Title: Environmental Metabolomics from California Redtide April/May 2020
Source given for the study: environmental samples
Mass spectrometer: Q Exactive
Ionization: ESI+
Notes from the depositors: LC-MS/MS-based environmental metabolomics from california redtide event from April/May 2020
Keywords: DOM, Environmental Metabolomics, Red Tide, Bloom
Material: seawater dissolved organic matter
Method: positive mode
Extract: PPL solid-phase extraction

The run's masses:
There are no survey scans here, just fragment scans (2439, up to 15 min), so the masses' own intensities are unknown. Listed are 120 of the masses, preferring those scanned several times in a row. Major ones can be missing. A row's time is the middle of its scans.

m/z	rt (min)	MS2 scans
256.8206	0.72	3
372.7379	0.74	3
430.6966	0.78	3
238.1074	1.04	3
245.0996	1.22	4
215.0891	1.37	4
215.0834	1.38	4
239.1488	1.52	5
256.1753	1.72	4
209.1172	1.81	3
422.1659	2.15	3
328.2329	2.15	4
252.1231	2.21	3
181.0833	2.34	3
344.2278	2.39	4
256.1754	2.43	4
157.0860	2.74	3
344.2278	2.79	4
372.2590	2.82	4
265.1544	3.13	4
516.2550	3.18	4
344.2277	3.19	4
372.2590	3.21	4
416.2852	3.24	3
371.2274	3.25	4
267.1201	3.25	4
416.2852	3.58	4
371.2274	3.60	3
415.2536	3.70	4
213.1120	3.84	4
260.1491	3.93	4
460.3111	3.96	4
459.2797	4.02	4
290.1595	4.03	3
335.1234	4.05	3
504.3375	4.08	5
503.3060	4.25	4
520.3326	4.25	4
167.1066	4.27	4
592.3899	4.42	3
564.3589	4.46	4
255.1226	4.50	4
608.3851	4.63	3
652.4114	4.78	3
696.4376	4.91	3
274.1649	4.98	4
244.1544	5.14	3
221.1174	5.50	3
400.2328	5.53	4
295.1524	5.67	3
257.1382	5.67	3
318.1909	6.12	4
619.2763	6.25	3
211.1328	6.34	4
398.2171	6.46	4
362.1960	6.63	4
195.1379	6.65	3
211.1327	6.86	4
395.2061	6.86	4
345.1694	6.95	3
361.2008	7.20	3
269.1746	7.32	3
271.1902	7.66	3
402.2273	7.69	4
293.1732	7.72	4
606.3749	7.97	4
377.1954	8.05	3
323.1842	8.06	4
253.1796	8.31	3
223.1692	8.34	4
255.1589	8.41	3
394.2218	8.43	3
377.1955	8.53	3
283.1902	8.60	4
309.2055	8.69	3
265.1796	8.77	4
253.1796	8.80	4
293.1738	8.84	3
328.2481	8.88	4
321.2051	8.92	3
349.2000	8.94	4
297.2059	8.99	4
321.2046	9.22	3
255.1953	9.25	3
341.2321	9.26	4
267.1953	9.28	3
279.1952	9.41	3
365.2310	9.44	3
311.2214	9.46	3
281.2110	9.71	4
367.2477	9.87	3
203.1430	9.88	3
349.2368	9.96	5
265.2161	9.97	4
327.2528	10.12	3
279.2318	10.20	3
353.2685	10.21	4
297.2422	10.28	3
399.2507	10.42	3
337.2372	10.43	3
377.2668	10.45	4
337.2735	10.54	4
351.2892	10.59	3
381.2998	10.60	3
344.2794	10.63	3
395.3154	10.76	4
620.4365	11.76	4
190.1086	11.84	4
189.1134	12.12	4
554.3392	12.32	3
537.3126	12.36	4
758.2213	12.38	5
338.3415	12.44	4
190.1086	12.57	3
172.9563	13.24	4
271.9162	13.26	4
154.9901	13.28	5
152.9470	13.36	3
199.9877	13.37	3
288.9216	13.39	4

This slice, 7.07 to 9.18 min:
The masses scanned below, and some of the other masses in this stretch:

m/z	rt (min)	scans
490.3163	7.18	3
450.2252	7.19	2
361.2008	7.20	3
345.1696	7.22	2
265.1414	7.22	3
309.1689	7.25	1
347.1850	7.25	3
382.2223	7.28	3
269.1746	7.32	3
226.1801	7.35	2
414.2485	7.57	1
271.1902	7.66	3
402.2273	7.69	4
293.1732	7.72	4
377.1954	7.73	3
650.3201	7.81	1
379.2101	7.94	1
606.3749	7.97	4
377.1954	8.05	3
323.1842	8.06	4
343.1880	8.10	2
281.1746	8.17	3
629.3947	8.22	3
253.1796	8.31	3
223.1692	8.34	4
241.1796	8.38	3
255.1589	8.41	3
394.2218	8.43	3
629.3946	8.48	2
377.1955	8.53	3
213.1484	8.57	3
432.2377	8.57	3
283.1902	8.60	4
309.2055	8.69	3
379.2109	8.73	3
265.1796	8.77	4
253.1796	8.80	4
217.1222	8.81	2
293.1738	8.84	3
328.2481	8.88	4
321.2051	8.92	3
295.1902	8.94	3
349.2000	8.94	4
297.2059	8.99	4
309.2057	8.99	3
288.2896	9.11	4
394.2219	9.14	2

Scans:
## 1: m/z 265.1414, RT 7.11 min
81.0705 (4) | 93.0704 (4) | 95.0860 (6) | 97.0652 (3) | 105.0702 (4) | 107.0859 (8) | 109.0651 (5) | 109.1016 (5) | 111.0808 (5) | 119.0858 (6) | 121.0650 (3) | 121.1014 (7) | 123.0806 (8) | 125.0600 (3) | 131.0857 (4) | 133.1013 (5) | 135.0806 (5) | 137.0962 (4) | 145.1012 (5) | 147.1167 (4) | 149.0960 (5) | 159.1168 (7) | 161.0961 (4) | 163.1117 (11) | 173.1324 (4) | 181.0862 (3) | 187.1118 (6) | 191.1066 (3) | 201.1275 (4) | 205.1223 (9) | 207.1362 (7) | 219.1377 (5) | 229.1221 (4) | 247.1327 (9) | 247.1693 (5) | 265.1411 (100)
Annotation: Best ion formula, uncertain: C13H22NaO4+. This ion alone may not settle the call. (p = 0.73).
Peak assignments: 81.0705 C6H9+ | 93.0704 C7H9+ | 95.0860 C7H11+ | 97.0652 C6H9O+ | 105.0702 C8H9+ | 107.0859 C8H11+ | 109.0651 C7H9O+ | 109.1016 C8H13+ | 111.0808 C7H11O+ | 119.0858 C9H11+ | 121.0650 C8H9O+ | 125.0600 C7H9O2+ | 131.0857 C10H11+ | 147.1167 C11H15+ | 159.1168 C12H15+ | 161.0961 C11H13O+ | 163.1117 C11H15O+ | 173.1324 C13H17+ | 181.0862 C10H13O3+ | 187.1118 C13H15O+ | 191.1066 C12H15O2+ | 205.1223 C13H17O2+ | 207.1362 C11H20NaO2+ (C2H2O2 lost) | 265.1411 C13H22NaO4+ precursor

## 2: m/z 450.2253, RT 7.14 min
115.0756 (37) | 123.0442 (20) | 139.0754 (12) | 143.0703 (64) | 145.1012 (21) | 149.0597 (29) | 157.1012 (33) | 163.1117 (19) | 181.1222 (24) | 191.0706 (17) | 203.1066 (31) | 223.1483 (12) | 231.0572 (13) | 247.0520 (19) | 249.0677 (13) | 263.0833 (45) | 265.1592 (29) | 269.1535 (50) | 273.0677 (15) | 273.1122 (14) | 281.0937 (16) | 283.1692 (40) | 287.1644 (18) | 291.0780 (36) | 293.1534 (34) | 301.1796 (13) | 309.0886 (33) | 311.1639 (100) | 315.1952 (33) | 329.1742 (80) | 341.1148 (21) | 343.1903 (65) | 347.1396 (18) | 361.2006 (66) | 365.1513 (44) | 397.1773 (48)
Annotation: Likely calcium adduct ion: CaC18H38N2O8+. (p = 0.58)

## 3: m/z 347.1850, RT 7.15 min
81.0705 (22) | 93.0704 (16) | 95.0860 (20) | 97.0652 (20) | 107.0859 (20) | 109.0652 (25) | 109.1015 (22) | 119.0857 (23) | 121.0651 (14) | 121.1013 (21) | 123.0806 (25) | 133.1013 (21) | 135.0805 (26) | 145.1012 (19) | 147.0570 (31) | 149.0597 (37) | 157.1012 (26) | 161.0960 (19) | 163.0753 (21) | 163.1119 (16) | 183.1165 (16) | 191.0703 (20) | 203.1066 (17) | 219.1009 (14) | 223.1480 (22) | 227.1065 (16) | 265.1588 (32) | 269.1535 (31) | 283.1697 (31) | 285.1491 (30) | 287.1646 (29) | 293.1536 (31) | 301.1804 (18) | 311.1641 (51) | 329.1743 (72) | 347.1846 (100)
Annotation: Ion formula C20H27O5+; adduct and structure open. (p = 0.99).
Peak assignments: 81.0705 C6H9+ | 93.0704 C7H9+ | 95.0860 C7H11+ | 97.0652 C6H9O+ | 107.0859 C8H11+ | 109.0652 C7H9O+ | 109.1015 C8H13+ | 119.0857 C9H11+ | 121.0651 C8H9O+ | 149.0597 C9H9O2+ | 157.1012 C12H13+ | 161.0960 C11H13O+ | 163.0753 C10H11O2+ | 163.1119 C11H15O+ | 183.1165 C14H15+ | 191.0703 C11H11O3+ | 203.1066 C13H15O2+ | 223.1480 C17H19+ | 227.1065 C15H15O2+ | 265.1588 C19H21O+ | 269.1535 C18H21O2+ (C2H6O3 lost) | 283.1697 C19H23O2+ (CH2O2 + H2O lost) | 285.1491 C18H21O3+ (C2H6O2 lost) | 287.1646 C18H23O3+ (C2H4O2 lost) | 293.1536 C20H21O2+ (3 H2O lost) | 301.1804 C19H25O3+ (CH2O2 lost) | 311.1641 C20H23O3+ (2 H2O lost) | 347.1846 C20H27O5+ precursor

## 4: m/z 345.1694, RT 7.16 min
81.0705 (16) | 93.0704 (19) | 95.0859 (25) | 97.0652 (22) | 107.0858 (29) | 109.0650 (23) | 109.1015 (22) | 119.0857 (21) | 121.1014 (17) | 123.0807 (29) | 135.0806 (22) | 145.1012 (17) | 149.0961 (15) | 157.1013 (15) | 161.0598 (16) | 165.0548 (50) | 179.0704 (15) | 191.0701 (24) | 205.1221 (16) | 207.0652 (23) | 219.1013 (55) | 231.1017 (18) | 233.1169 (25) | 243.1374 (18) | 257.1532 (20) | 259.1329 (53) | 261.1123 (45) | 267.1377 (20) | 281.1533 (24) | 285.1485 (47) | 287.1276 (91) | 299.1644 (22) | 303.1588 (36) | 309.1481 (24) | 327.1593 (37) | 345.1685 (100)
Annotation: Losses from the precursor: H2O to 327.1593, 2 H2O to 309.1481, C2H2O to 303.1588, C2H4O2 to 285.1485. By mass alone: 157.1013 C12H13+, 119.0857 C9H11+, 109.1015 C8H13+, 109.0650 C7H9O+, 107.0858 C8H11+, 97.0652 C6H9O+, 95.0859 C7H11+, 93.0704 C7H9+, 81.0705 C6H9+. No formula scored well. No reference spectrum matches.

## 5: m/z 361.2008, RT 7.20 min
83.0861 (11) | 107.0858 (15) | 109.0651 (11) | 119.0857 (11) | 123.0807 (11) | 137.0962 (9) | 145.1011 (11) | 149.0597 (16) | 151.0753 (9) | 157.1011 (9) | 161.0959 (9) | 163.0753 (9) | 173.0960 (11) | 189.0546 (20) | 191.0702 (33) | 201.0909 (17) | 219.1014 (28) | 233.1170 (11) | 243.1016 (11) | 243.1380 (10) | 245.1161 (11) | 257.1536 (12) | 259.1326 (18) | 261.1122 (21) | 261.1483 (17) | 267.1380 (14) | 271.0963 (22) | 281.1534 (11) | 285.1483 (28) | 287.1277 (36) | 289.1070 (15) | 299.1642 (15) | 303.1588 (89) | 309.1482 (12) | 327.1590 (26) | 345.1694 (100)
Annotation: Ion formula C21H29O5+; adduct and structure open. (p = 0.99).
Peak assignments: 83.0861 C6H11+ | 107.0858 C8H11+ | 109.0651 C7H9O+ | 119.0857 C9H11+ | 149.0597 C9H9O2+ | 151.0753 C9H11O2+ | 157.1011 C12H13+ | 161.0959 C11H13O+ | 163.0753 C10H11O2+ | 173.0960 C12H13O+ | 189.0546 C11H9O3+ | 191.0702 C11H11O3+ | 201.0909 C13H13O2+ | 219.1014 C13H15O3+ | 233.1170 C14H17O3+ | 243.1016 C15H15O3+ | 243.1380 C16H19O2+ | 257.1536 C17H21O2+ | 261.1122 C15H17O4+ | 261.1483 C16H21O3+ | 267.1380 C18H19O2+ | 281.1534 C19H21O2+ | 287.1277 C17H19O4+ (C4H10O lost) | 289.1070 C16H17O5+ (C5H12 lost) | 299.1642 C19H23O3+ (C2H6O2 lost) | 327.1590 C20H23O4+

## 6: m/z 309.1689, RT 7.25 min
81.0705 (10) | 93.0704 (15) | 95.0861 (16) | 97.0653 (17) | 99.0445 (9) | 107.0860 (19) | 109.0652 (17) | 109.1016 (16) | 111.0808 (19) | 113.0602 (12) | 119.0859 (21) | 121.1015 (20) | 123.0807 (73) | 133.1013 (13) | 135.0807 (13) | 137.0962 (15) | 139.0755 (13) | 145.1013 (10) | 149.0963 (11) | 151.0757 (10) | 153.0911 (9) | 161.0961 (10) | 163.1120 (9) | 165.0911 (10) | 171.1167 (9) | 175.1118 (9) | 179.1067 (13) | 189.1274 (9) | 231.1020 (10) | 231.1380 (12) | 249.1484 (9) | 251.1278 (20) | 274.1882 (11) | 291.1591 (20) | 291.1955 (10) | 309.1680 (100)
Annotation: Losses from the precursor: H2O to 291.1591, C2H4O2 to 249.1484, C6H10O4 to 163.1120. Tentative formulas, best first: C17H25O5+ 0.86. Assuming C17H25O5+: assigned product ions: 291.1591 C17H23O4+, 251.1278 C14H19O4+, 249.1484 C15H21O3+, 231.1380 C15H19O2+, 231.1020 C14H15O3+, 189.1274 C13H17O+, 179.1067 C11H15O2+, 175.1118 C12H15O+, 171.1167 C13H15+, 165.0911 C10H13O2+, 163.1120 C11H15O+, 161.0961 C11H13O+, 153.0911 C9H13O2+, 151.0757 C9H11O2+, 139.0755 C8H11O2+, 119.0859 C9H11+, 113.0602 C6H9O2+, 111.0808 C7H11O+, 109.1016 C8H13+, 109.0652 C7H9O+, 107.0860 C8H11+, 99.0445 C5H7O2+, 97.0653 C6H9O+, 95.0861 C7H11+, 93.0704 C7H9+, 81.0705 C6H9+. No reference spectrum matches. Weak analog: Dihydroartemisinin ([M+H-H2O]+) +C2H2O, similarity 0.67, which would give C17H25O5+.

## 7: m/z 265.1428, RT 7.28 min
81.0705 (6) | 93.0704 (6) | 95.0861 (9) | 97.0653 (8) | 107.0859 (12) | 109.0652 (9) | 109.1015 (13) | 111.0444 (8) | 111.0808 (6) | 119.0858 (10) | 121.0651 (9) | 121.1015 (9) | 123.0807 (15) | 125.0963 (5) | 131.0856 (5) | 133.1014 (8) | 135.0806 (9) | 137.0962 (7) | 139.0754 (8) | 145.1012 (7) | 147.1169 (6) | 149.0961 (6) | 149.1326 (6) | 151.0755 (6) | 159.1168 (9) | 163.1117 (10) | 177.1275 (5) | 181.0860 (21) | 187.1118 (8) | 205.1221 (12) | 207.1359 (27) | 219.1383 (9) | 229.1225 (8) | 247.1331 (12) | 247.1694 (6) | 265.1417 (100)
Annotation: Losses from the precursor: H2O to 247.1331, CH2O2 to 219.1383, C2H4O2 to 205.1221, C6H10O4 to 119.0858. By mass alone: 159.1168 C12H15+, 149.1326 C11H17+, 147.1169 C11H15+, 131.0856 C10H11+, 125.0963 C8H13O+, 121.0651 C8H9O+, 119.0858 C9H11+, 111.0808 C7H11O+, 111.0444 C6H7O2+, 109.1015 C8H13+, 109.0652 C7H9O+, 107.0859 C8H11+, 97.0653 C6H9O+, 95.0861 C7H11+, 93.0704 C7H9+, 81.0705 C6H9+. No formula scored well. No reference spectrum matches.

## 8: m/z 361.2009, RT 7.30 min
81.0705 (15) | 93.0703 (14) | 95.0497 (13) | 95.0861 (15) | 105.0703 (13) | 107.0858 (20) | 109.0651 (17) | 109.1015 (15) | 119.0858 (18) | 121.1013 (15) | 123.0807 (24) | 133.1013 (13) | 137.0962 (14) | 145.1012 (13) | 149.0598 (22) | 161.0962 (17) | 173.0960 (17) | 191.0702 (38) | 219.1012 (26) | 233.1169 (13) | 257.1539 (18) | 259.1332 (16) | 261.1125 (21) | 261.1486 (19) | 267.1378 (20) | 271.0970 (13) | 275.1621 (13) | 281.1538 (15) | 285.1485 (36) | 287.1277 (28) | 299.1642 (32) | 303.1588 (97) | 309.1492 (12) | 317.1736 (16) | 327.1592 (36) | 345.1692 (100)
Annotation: Ion formula C21H29O5+; adduct and structure open. (p = 0.99).
Peak assignments: 81.0705 C6H9+ | 93.0703 C7H9+ | 95.0497 C6H7O+ | 95.0861 C7H11+ | 105.0703 C8H9+ | 107.0858 C8H11+ | 109.0651 C7H9O+ | 109.1015 C8H13+ | 119.0858 C9H11+ | 149.0598 C9H9O2+ | 161.0962 C11H13O+ | 173.0960 C12H13O+ | 191.0702 C11H11O3+ | 219.1012 C13H15O3+ | 257.1539 C17H21O2+ | 259.1332 C16H19O3+ | 261.1125 C15H17O4+ | 261.1486 C16H21O3+ | 267.1378 C18H19O2+ | 281.1538 C19H21O2+ | 285.1485 C18H21O3+ (C3H8O2 lost) | 287.1277 C17H19O4+ (C4H10O lost) | 299.1642 C19H23O3+ (C2H6O2 lost) | 309.1492 C20H21O3+ | 327.1592 C20H23O4+

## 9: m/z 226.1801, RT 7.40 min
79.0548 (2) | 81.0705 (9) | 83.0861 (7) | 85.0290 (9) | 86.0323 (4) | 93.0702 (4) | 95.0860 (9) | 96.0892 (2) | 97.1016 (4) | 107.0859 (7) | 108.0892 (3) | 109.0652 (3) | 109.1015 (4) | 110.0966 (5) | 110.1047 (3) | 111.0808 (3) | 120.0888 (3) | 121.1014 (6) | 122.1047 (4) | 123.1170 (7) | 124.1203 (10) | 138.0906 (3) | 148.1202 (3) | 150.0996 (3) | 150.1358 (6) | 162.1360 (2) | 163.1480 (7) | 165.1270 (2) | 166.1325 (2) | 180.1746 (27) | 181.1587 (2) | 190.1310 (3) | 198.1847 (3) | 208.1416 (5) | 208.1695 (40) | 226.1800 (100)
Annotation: Ion formula C13H24NO2+; adduct and structure open. This scan alone may not settle the call. (p = 0.97).
Peak assignments: 79.0548 C6H7+ | 81.0705 C6H9+ | 83.0861 C6H11+ | 85.0290 C4H5O2+ | 93.0702 C7H9+ | 95.0860 C7H11+ | 97.1016 C7H13+ | 107.0859 C8H11+ | 109.0652 C7H9O+ | 109.1015 C8H13+ | 110.0966 C7H12N+ | 111.0808 C7H11O+ | 123.1170 C9H15+ | 163.1480 C12H19+ (CH5NO2 lost) | 165.1270 C11H17O+ (C2H7NO lost) | 180.1746 C12H22N+ (CH2O2 lost) | 181.1587 C12H21O+ (CH3NO lost) | 208.1695 C13H22NO+ (H2O lost) | 226.1800 C13H24NO2+ precursor

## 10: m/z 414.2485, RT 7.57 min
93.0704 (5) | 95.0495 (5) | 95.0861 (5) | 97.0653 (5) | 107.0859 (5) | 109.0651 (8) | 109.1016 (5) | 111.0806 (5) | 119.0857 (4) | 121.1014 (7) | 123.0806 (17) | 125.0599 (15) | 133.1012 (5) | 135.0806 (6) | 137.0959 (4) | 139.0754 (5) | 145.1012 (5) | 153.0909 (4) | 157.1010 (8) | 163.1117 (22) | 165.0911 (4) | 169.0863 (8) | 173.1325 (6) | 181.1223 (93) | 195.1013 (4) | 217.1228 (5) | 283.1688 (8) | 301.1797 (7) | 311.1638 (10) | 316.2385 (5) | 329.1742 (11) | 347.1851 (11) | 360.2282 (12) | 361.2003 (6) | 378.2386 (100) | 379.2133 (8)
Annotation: Ion C21H36NO7+, likely [M+NH4]+ of C21H32O7; structure open. (p = 0.93).
Peak assignments: 93.0704 C7H9+ | 95.0495 C6H7O+ | 95.0861 C7H11+ | 97.0653 C6H9O+ | 107.0859 C8H11+ | 109.0651 C7H9O+ | 109.1016 C8H13+ | 111.0806 C7H11O+ | 119.0857 C9H11+ | 125.0599 C7H9O2+ | 139.0754 C8H11O2+ | 153.0909 C9H13O2+ | 157.1010 C12H13+ | 163.1117 C11H15O+ | 165.0911 C10H13O2+ | 169.0863 C9H13O3+ | 173.1325 C13H17+ | 181.1223 C11H17O2+ | 195.1013 C11H15O3+ | 217.1228 C14H17O2+ | 301.1797 C19H25O3+ | 379.2133 C21H31O6+ (H2O + NH3 lost)

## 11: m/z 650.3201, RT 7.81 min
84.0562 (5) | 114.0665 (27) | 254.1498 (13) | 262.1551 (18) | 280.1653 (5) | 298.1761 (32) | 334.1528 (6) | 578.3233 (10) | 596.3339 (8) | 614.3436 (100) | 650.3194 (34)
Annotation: By mass alone: 114.0665 C4H8N3O+, 84.0562 C3H6N3+. No formula scored well. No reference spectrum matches.

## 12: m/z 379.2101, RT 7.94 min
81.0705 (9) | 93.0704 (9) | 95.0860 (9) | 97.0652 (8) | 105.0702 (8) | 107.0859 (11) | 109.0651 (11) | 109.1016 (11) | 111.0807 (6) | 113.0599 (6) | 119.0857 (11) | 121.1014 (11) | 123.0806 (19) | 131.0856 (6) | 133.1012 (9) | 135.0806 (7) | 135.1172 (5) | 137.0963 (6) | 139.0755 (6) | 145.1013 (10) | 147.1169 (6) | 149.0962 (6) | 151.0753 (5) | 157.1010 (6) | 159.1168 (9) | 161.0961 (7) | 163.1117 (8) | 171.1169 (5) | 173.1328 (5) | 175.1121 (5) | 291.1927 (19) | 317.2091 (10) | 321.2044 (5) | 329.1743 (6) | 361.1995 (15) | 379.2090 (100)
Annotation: By mass alone: 173.1328 C13H17+, 171.1169 C13H15+, 161.0961 C11H13O+, 159.1168 C12H15+, 147.1169 C11H15+, 135.1172 C10H15+, 131.0856 C10H11+, 119.0857 C9H11+, 113.0599 C6H9O2+, 111.0807 C7H11O+, 109.1016 C8H13+, 109.0651 C7H9O+, 107.0859 C8H11+, 105.0702 C8H9+, 97.0652 C6H9O+, 95.0860 C7H11+, 93.0704 C7H9+, 81.0705 C6H9+. No formula scored well. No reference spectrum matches.

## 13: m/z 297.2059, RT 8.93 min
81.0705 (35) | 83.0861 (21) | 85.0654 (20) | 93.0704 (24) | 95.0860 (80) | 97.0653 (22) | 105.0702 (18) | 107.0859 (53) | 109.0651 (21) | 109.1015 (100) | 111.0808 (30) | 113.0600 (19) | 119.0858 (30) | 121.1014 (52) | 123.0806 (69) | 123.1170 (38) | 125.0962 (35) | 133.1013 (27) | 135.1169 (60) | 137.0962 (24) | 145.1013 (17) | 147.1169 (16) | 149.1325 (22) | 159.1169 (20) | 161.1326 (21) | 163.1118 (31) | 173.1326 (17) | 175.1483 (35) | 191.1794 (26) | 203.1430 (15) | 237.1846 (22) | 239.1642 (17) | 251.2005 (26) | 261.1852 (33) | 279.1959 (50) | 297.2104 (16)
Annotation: Ion formula C17H29O4+; adduct and structure open. (p = 0.97).
Peak assignments: 81.0705 C6H9+ | 83.0861 C6H11+ | 85.0654 C5H9O+ | 93.0704 C7H9+ | 95.0860 C7H11+ | 97.0653 C6H9O+ | 105.0702 C8H9+ | 107.0859 C8H11+ | 109.0651 C7H9O+ | 109.1015 C8H13+ | 111.0808 C7H11O+ | 113.0600 C6H9O2+ | 119.0858 C9H11+ | 123.1170 C9H15+ | 125.0962 C8H13O+ | 135.1169 C10H15+ | 147.1169 C11H15+ | 149.1325 C11H17+ | 159.1169 C12H15+ | 161.1326 C12H17+ | 163.1118 C11H15O+ | 175.1483 C13H19+ | 191.1794 C14H23+ | 203.1430 C14H19O+ | 237.1846 C15H25O2+ (C2H4O2 lost) | 239.1642 C14H23O3+ (C3H6O lost) | 251.2005 C16H27O2+ (CH2O2 lost) | 261.1852 C17H25O2+ (2 H2O lost) | 279.1959 C17H27O3+ (H2O lost) | 297.2104 C17H29O4+ precursor

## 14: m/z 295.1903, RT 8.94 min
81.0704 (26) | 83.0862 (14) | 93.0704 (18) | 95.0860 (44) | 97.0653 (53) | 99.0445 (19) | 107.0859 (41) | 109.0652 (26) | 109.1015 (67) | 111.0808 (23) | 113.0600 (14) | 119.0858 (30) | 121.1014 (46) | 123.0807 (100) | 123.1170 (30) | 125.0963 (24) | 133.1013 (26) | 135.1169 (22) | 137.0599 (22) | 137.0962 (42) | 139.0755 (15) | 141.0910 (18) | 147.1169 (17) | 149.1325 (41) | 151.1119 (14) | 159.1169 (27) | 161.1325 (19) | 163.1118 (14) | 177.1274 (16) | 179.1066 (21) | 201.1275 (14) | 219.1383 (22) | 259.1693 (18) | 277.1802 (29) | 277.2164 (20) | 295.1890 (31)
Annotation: Ion formula C17H27O4+; adduct and structure open. (p = 0.99).
Peak assignments: 81.0704 C6H9+ | 83.0862 C6H11+ | 93.0704 C7H9+ | 95.0860 C7H11+ | 97.0653 C6H9O+ | 99.0445 C5H7O2+ | 107.0859 C8H11+ | 109.0652 C7H9O+ | 109.1015 C8H13+ | 111.0808 C7H11O+ | 113.0600 C6H9O2+ | 119.0858 C9H11+ | 123.1170 C9H15+ | 125.0963 C8H13O+ | 135.1169 C10H15+ | 137.0599 C8H9O2+ | 139.0755 C8H11O2+ | 141.0910 C8H13O2+ | 147.1169 C11H15+ | 149.1325 C11H17+ | 151.1119 C10H15O+ | 159.1169 C12H15+ | 161.1325 C12H17+ | 163.1118 C11H15O+ | 177.1274 C12H17O+ | 179.1066 C11H15O2+ | 201.1275 C14H17O+ | 219.1383 C14H19O2+ (C3H8O2 lost) | 259.1693 C17H23O2+ (2 H2O lost) | 277.1802 C17H25O3+ (H2O lost) | 295.1890 C17H27O4+ precursor

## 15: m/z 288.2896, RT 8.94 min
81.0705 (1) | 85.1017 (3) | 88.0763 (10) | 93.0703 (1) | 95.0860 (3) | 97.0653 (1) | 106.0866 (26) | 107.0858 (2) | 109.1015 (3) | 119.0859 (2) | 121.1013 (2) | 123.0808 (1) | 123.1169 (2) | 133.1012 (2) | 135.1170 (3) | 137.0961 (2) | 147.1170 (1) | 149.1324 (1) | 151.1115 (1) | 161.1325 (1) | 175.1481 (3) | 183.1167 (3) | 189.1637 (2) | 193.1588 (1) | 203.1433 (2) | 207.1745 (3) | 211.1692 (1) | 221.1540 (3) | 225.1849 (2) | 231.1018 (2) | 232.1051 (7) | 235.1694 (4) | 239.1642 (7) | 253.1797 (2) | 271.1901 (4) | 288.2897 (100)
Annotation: Ion formula C17H38NO2+; adduct and structure open. (p = 0.96).
Peak assignments: 81.0705 C6H9+ | 85.1017 C6H13+ | 88.0763 C4H10NO+ | 93.0703 C7H9+ | 95.0860 C7H11+ | 97.0653 C6H9O+ | 106.0866 C4H12NO2+ | 107.0858 C8H11+ | 109.1015 C8H13+ | 123.1169 C9H15+ | 135.1170 C10H15+ | 149.1324 C11H17+ | 288.2897 C17H38NO2+ precursor

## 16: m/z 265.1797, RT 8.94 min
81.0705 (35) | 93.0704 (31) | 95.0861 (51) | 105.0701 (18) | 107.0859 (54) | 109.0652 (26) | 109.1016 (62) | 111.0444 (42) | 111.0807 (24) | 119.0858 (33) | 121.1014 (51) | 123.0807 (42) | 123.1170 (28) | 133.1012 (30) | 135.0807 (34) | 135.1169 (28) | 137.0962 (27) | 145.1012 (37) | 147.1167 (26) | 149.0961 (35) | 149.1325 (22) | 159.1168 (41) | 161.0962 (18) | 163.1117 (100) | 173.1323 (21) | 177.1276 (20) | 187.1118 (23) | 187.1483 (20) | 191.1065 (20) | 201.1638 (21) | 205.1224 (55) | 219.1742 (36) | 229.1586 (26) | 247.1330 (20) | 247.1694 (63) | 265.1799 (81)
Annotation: Ion formula C16H25O3+; adduct and structure open. (p = 0.98).
Peak assignments: 81.0705 C6H9+ | 93.0704 C7H9+ | 95.0861 C7H11+ | 105.0701 C8H9+ | 107.0859 C8H11+ | 109.0652 C7H9O+ | 109.1016 C8H13+ | 111.0444 C6H7O2+ | 111.0807 C7H11O+ | 119.0858 C9H11+ | 123.1170 C9H15+ | 135.1169 C10H15+ | 147.1167 C11H15+ | 149.1325 C11H17+ | 159.1168 C12H15+ | 161.0962 C11H13O+ | 163.1117 C11H15O+ | 173.1323 C13H17+ (C3H8O3 lost) | 177.1276 C12H17O+ (C4H8O2 lost) | 187.1118 C13H15O+ | 187.1483 C14H19+ (C2H6O3 lost) | 191.1065 C12H15O2+ (C4H10O lost) | 201.1638 C15H21+ (CH2O2 + H2O lost) | 205.1224 C13H17O2+ (C3H8O lost) | 219.1742 C15H23O+ (CH2O2 lost) | 229.1586 C16H21O+ (2 H2O lost) | 247.1694 C16H23O2+ (H2O lost) | 265.1799 C16H25O3+ precursor

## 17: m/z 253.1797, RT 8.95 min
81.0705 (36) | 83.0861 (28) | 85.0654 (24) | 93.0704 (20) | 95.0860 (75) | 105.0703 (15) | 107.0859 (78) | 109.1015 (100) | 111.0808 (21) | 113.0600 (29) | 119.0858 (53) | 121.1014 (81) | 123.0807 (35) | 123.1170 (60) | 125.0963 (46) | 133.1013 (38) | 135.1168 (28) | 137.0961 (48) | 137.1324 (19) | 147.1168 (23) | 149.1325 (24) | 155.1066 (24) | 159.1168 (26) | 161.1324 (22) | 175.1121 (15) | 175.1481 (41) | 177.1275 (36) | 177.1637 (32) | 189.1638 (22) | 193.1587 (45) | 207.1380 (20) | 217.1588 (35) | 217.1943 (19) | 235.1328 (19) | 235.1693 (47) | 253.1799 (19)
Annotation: Ion formula C15H25O3+; adduct and structure open. (p = 1.00).
Peak assignments: 81.0705 C6H9+ | 83.0861 C6H11+ | 85.0654 C5H9O+ | 93.0704 C7H9+ | 95.0860 C7H11+ | 105.0703 C8H9+ | 107.0859 C8H11+ | 109.1015 C8H13+ | 111.0808 C7H11O+ | 113.0600 C6H9O2+ | 119.0858 C9H11+ | 123.1170 C9H15+ | 125.0963 C8H13O+ | 135.1168 C10H15+ | 137.1324 C10H17+ | 147.1168 C11H15+ | 149.1325 C11H17+ | 155.1066 C9H15O2+ (C6H10O lost) | 159.1168 C12H15+ | 161.1324 C12H17+ (C3H8O3 lost) | 175.1121 C12H15O+ | 175.1481 C13H19+ (C2H6O3 lost) | 177.1275 C12H17O+ (C3H8O2 lost) | 177.1637 C13H21+ (C2H4O3 lost) | 189.1638 C14H21+ (CH2O2 + H2O lost) | 193.1587 C13H21O+ (C2H4O2 lost) | 207.1380 C13H19O2+ (C2H6O lost) | 217.1588 C15H21O+ (2 H2O lost) | 235.1693 C15H23O2+ (H2O lost) | 253.1799 C15H25O3+ precursor

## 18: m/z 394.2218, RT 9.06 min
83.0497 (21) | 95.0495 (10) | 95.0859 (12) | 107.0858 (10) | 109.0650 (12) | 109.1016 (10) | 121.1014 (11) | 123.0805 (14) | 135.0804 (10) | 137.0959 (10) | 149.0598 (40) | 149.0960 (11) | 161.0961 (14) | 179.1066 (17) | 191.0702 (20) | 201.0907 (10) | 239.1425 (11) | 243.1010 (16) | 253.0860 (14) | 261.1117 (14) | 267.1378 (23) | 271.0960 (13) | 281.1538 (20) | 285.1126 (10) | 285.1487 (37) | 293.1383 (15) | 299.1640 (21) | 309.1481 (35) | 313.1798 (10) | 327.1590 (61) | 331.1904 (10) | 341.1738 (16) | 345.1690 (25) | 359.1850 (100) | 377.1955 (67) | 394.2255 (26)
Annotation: Ion C21H32NO6+, likely [M+NH4]+ of C21H28O6; structure open. (p = 0.96).
Peak assignments: 83.0497 C5H7O+ | 95.0495 C6H7O+ | 95.0859 C7H11+ | 107.0858 C8H11+ | 109.0650 C7H9O+ | 109.1016 C8H13+ | 149.0598 C9H9O2+ | 161.0961 C11H13O+ | 179.1066 C11H15O2+ | 191.0702 C11H11O3+ | 201.0907 C13H13O2+ | 267.1378 C18H19O2+ | 281.1538 C19H21O2+ | 285.1487 C18H21O3+ | 293.1383 C16H21O5+ | 313.1798 C20H25O3+ | 327.1590 C20H23O4+ | 331.1904 C20H27O4+ (CH5NO2 lost) | 394.2255 C21H32NO6+ precursor

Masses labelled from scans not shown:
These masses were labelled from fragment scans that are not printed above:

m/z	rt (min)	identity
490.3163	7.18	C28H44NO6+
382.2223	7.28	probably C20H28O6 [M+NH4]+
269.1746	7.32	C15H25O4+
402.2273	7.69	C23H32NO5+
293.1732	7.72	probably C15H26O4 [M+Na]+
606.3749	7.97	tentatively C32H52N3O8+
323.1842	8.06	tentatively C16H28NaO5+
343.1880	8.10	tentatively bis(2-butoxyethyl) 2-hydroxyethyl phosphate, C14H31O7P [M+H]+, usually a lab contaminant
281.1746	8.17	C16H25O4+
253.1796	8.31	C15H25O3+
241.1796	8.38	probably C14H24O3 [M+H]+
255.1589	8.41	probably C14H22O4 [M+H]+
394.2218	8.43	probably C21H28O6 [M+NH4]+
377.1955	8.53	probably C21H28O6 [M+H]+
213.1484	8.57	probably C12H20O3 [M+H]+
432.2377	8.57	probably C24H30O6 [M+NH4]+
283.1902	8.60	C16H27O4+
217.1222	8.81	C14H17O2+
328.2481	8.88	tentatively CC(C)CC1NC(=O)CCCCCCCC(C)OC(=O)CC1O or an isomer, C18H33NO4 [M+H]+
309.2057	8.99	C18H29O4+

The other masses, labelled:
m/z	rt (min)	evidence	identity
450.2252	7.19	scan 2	probably a calcium adduct ion
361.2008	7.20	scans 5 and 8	C21H29O5+
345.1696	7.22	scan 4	unassigned
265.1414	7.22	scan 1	tentatively C13H22NaO4+
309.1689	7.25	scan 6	unassigned
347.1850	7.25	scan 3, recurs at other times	C20H27O5+ (perhaps background, or a peak's tail)
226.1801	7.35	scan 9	probably C13H24NO2+
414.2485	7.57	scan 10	probably C21H32O7 [M+NH4]+
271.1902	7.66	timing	probably [M+H]+ of the molecule that gives 293.1732 (C15H26O4)
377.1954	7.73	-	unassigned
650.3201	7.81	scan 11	unassigned
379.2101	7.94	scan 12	unassigned
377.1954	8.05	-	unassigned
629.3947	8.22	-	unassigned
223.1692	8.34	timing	probably [M+H-H2O]+ of the molecule that gives 241.1796 (C14H24O3)
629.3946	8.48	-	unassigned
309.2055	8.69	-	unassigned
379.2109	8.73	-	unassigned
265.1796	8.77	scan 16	C16H25O3+
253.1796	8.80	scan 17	C15H25O3+
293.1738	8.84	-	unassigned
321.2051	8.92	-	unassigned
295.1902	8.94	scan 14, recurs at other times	C17H27O4+ (perhaps background, or a peak's tail)
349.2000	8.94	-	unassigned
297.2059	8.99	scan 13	C17H29O4+
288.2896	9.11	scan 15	C17H38NO2+
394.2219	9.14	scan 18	probably C21H28O6 [M+NH4]+

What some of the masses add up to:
- At 7.72 min, 2 masses probably come from one molecule, C15H26O4: 293.1732 [M+Na]+ and 271.1902 [M+H]+.
- At 8.38 min, 2 masses probably come from one molecule, C14H24O3: 241.1796 [M+H]+ and 223.1692 [M+H-H2O]+.